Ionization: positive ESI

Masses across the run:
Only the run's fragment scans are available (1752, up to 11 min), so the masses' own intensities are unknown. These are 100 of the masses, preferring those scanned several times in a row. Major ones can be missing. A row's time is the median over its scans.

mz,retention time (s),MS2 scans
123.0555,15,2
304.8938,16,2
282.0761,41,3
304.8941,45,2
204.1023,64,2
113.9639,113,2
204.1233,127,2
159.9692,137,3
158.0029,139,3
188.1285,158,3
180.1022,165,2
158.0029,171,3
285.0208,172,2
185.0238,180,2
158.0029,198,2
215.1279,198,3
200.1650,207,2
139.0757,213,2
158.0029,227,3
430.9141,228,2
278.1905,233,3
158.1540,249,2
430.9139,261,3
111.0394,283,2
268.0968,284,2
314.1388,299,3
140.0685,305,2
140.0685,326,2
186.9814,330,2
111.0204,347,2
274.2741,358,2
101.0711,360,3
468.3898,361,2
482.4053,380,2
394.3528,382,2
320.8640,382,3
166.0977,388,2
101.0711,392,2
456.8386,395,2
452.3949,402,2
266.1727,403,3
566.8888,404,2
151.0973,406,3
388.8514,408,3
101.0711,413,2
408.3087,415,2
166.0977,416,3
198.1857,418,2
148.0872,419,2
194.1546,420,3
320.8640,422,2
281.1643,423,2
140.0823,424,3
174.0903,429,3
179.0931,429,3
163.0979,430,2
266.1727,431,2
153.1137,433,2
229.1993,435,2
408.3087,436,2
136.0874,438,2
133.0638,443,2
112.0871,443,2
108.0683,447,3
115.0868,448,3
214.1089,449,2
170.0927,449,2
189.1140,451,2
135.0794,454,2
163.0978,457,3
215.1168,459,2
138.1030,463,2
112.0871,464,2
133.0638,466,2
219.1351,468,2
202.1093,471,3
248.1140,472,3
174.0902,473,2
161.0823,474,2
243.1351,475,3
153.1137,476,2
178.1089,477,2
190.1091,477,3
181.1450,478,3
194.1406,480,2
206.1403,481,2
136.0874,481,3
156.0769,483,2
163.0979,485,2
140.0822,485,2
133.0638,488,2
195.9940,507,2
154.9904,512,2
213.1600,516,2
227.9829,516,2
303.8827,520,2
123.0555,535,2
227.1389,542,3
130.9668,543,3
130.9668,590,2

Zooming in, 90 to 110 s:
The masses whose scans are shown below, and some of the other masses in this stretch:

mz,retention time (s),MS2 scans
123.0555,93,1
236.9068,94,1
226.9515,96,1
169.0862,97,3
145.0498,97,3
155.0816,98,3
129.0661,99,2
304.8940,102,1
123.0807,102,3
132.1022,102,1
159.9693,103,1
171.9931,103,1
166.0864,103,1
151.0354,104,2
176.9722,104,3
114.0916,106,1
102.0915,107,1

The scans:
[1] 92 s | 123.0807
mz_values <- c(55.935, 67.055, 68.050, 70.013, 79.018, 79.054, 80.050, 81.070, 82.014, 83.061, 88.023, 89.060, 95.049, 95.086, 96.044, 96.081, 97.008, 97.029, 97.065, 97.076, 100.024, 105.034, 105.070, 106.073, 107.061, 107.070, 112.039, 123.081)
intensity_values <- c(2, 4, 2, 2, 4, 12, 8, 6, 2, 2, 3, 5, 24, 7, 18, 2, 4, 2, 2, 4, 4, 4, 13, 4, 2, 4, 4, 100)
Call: Likely formula C8H10O ([M+H]+, ion C8H11O+).
Peak formulas, by exact mass: 123.081 C8H11O+ (precursor); 105.070 C8H9+ (loss of H2O); 97.065 C6H9O+ (loss of C2H2); 95.086 C7H11+ (loss of CO); 95.049 C6H7O+ (loss of C2H4); 81.070 C6H9+ (loss of C2H2O); 79.054 C6H7+ (loss of C2H4O); 79.018 C5H3O+ (loss of C3H8); 67.055 C5H7+ (loss of C3H4O)

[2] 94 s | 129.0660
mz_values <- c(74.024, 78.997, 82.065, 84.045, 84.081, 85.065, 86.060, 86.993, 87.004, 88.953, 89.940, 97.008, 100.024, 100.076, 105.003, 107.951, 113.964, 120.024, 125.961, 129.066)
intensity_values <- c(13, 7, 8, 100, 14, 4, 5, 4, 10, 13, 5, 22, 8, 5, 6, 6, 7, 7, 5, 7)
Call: The ion is C5H9N2O2+.
Peak formulas, by exact mass: 129.066 C5H9N2O2+ (precursor); 86.060 C4H8NO+ (loss of HNCO); 84.045 C4H6NO+ (loss of CH3NO); 74.024 C2H4NO2+ (loss of C3H5N)

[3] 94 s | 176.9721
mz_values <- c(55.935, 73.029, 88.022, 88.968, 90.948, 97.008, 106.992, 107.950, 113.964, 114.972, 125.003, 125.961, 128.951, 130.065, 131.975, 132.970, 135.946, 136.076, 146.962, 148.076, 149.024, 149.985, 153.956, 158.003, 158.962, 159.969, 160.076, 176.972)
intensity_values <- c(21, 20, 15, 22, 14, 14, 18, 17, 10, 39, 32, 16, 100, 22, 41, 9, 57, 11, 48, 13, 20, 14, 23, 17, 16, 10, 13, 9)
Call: Likely inorganic or metal-containing ion.

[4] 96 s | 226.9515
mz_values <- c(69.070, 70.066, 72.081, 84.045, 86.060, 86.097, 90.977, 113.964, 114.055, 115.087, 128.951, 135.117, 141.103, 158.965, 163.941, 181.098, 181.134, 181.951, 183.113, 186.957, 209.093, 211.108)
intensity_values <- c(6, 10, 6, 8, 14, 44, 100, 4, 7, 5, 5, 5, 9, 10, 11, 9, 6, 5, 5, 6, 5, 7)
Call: Likely salt cluster ion.

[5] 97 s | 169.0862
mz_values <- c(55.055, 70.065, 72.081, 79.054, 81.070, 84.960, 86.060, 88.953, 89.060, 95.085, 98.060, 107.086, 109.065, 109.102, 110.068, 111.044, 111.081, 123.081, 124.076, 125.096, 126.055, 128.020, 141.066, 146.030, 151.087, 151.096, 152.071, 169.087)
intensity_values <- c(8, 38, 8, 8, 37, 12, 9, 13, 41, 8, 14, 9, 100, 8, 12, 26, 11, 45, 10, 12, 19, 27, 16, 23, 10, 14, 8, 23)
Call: Precursor loses CO2 to 125.096, CH2O2 to 123.081, C2H4O2 to 109.065. By mass alone: 141.066 C6H9N2O2+, 126.055 C6H8NO2+, 125.096 C8H13O+, 124.076 C7H10NO+, 123.081 C8H11O+, 111.081 C7H11O+, 111.044 C6H7O2+, 109.102 C8H13+, 109.065 C7H9O+, 107.086 C8H11+, 98.060 C5H8NO+, 95.085 C7H11+, 89.060 C4H9O2+, 81.070 C6H9+, 79.054 C6H7+, 55.055 C4H7+.

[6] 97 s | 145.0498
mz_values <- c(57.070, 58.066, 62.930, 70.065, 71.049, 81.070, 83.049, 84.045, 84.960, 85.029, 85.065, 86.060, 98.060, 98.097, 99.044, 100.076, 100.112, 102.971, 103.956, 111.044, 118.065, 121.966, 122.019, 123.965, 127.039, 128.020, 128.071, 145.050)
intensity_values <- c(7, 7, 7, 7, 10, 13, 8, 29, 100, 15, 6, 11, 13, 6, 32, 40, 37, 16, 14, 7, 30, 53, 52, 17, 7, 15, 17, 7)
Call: The ion is C6H9O4+. Much of the strong signal is not assigned to this ion.

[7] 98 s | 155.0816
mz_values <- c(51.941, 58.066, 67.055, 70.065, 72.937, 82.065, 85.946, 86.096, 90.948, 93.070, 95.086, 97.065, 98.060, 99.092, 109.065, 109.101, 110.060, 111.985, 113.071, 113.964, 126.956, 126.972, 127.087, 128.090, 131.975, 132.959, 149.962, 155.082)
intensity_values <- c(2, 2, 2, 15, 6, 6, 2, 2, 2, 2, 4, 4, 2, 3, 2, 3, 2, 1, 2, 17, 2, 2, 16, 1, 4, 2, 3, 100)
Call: Likely formula C7H10N2O2 ([M+H]+, ion C7H11N2O2+).
Peak formulas, by exact mass: 155.082 C7H11N2O2+ (precursor); 127.087 C6H11N2O+ (loss of CO); 113.071 C5H9N2O+ (loss of C2H2O); 110.060 C6H8NO+ (loss of CH3NO); 99.092 C5H11N2+ (loss of C2O2); 98.060 C5H8NO+ (loss of C2H3NO); 97.065 C6H9O+ (loss of CH2N2O); 82.065 C5H8N+ (loss of C2H3NO2); 70.065 C4H8N+ (loss of C3H3NO2); 67.055 C5H7+ (loss of C2H4N2O2); 58.066 C3H8N+ (loss of C4H3NO2)
Chance of each structure for C7H10N2O2 [M+H]+: 0.32 Cyclo-prolylglycine, O=C1NCC(=O)N2CCCC12; 0.03 6,7,8,8a-tetrahydro-4H-pyrrolo[1,2-a]pyrazine-1,3-dione, O=C1CN2CCCC2C(=O)N1; 0.65 other

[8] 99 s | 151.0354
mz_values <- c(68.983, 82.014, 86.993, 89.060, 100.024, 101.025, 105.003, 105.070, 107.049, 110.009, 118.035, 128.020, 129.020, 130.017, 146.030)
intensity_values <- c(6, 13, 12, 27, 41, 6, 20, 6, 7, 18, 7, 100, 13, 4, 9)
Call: Probably not a sample metabolite as such: magnesium adduct ion, MgC5H7N2O2+.

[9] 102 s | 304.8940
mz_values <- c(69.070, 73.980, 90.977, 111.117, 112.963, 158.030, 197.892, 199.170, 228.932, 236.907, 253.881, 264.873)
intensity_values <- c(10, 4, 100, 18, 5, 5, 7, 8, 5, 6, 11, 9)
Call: Likely inorganic or metal-containing ion.

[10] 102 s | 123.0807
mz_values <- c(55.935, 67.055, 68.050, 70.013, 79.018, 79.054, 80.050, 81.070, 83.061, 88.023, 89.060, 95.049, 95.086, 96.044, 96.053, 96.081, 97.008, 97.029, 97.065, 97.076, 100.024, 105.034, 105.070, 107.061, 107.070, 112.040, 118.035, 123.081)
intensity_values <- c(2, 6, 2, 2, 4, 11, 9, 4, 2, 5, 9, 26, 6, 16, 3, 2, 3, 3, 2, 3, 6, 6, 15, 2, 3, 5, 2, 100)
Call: Likely formula C8H10O ([M+H]+, ion C8H11O+).
Peak formulas, by exact mass: 123.081 C8H11O+ (precursor); 105.070 C8H9+ (loss of H2O); 97.065 C6H9O+ (loss of C2H2); 95.086 C7H11+ (loss of CO); 95.049 C6H7O+ (loss of C2H4); 81.070 C6H9+ (loss of C2H2O); 79.054 C6H7+ (loss of C2H4O); 79.018 C5H3O+ (loss of C3H8); 67.055 C5H7+ (loss of C3H4O)
Chance of each structure for C8H10O [M+H]+: 0.12 1-Phenylethanol, CC(O)c1ccccc1; 0.05 2-Phenylethanol, OCCc1ccccc1; 0.05 2-Methylbenzyl alcohol, Cc1ccccc1CO; 0.78 other

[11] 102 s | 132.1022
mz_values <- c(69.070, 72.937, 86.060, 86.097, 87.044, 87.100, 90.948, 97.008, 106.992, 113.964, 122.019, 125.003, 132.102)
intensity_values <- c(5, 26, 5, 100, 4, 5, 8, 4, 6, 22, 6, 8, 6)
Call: Likely formula C6H13NO2 ([M+H]+, ion C6H14NO2+).
Peak formulas, by exact mass: 132.102 C6H14NO2+ (precursor); 87.044 C4H7O2+ (loss of C2H7N); 86.097 C5H12N+ (loss of CH2O2); 86.060 C4H8NO+ (loss of C2H6O); 69.070 C5H9+ (loss of CH5NO2)
Chance of each structure for C6H13NO2 [M+H]+: 0.29 Leucine, CC(C)CC(N)C(=O)O; 0.12 Isoleucine, CCC(C)C(N)C(=O)O; 0.05 Norleucine, CCCCC(N)C(=O)O; 0.54 other

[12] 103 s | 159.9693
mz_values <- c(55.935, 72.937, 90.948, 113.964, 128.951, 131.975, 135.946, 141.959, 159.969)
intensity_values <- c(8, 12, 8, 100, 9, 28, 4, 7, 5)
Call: Likely inorganic or metal-containing ion.

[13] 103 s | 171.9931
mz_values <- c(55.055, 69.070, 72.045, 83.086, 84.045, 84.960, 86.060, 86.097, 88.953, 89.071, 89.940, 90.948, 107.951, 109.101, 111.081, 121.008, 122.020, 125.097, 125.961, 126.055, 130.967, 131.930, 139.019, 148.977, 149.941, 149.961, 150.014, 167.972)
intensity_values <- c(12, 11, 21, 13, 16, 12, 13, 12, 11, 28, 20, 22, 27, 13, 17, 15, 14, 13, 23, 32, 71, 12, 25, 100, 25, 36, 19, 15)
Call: Likely inorganic or metal-containing ion. A better scan would help confirm this.

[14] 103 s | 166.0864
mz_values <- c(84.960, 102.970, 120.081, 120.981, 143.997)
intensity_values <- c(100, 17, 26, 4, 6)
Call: The ion is C9H12NO2+. Much of the strong signal is not assigned to this ion.

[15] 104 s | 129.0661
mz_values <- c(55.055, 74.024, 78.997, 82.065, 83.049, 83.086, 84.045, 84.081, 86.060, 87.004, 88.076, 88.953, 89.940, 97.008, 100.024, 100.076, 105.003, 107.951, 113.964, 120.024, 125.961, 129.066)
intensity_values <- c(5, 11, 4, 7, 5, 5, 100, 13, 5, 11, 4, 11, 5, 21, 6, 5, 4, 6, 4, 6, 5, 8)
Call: The ion is C5H9N2O2+.
Peak formulas, by exact mass: 129.066 C5H9N2O2+ (precursor); 86.060 C4H8NO+ (loss of HNCO); 84.045 C4H6NO+ (loss of CH3NO); 74.024 C2H4NO2+ (loss of C3H5N); 55.055 C4H7+ (loss of CH2N2O2)

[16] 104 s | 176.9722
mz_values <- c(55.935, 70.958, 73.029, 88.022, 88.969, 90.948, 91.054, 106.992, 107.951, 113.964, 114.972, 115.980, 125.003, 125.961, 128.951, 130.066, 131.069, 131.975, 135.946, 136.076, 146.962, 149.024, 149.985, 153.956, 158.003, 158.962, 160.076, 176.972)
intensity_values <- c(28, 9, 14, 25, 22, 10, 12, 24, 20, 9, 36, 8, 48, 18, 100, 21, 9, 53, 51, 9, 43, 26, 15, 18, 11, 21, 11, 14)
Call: Likely inorganic or metal-containing ion.

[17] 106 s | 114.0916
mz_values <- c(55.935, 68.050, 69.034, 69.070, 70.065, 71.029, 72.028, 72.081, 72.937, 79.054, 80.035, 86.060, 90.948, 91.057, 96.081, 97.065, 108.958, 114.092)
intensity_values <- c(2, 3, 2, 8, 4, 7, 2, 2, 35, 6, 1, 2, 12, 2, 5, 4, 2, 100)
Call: The ion is C6H12NO+.

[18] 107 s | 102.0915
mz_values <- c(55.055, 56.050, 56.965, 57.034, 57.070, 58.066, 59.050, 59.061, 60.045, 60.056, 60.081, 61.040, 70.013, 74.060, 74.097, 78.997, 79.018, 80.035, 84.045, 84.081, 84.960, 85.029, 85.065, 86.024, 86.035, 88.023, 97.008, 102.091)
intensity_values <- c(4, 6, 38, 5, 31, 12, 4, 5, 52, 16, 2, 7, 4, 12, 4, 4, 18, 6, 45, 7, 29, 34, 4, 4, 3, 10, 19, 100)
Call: The ion is C5H12NO+.

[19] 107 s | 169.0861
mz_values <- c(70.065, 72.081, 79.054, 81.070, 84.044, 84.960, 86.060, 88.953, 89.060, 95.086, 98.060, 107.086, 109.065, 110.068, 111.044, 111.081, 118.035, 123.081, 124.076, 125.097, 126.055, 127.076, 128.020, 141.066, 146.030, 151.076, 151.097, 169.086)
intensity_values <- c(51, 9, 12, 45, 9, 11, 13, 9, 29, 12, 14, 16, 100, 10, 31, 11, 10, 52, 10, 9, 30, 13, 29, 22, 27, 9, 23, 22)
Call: Precursor loses C2H2O to 127.076, CH2O2 to 123.081, C2H4O2 to 109.065, C2H2O3 to 95.086. By mass alone: 151.076 C9H11O2+, 141.066 C6H9N2O2+, 127.076 C7H11O2+, 126.055 C6H8NO2+, 125.097 C8H13O+, 124.076 C7H10NO+, 123.081 C8H11O+, 111.081 C7H11O+, 111.044 C6H7O2+, 109.065 C7H9O+, 107.086 C8H11+, 98.060 C5H8NO+, 95.086 C7H11+, 89.060 C4H9O2+, 81.070 C6H9+, 79.054 C6H7+.

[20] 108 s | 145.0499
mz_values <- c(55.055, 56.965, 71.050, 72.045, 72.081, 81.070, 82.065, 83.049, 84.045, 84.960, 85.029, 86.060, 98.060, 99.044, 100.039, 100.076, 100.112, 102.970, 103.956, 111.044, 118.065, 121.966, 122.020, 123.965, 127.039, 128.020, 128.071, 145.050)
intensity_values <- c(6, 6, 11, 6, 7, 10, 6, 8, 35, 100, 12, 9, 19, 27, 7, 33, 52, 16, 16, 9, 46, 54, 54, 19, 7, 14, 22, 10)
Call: The ion is C6H9O4+. Much of the strong signal is not assigned to this ion.

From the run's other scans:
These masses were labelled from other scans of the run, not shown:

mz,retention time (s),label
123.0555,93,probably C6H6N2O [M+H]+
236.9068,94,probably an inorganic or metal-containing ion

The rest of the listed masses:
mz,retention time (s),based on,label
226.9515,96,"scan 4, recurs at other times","probably a salt cluster ion (perhaps background, or a peak's tail)"
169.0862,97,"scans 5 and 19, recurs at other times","unlabelled (perhaps background, or a peak's tail)"
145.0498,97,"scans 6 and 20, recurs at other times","probably C6H9O4+ (the spectrum may be mixed) (perhaps background, or a peak's tail)"
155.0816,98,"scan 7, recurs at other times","probably C7H10N2O2 [M+H]+ (perhaps background, or a peak's tail)"
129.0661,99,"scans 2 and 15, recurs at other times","C5H9N2O2+ (perhaps background, or a peak's tail)"
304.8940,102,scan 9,probably an inorganic or metal-containing ion
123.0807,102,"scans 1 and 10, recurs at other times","probably C8H10O [M+H]+ (perhaps background, or a peak's tail)"
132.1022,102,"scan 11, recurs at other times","probably C6H13NO2 [M+H]+ (perhaps background, or a peak's tail)"
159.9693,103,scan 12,probably an inorganic or metal-containing ion
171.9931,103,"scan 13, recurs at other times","probably an inorganic or metal-containing ion (perhaps background, or a peak's tail)"
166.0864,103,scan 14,probably C9H12NO2+ (the spectrum may be mixed)
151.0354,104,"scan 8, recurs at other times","probably a magnesium adduct ion (perhaps background, or a peak's tail)"
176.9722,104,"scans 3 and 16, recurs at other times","probably an inorganic or metal-containing ion (perhaps background, or a peak's tail)"
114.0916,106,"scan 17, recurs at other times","probably C6H12NO+ (perhaps background, or a peak's tail)"
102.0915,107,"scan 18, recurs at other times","probably C5H12NO+ (perhaps background, or a peak's tail)"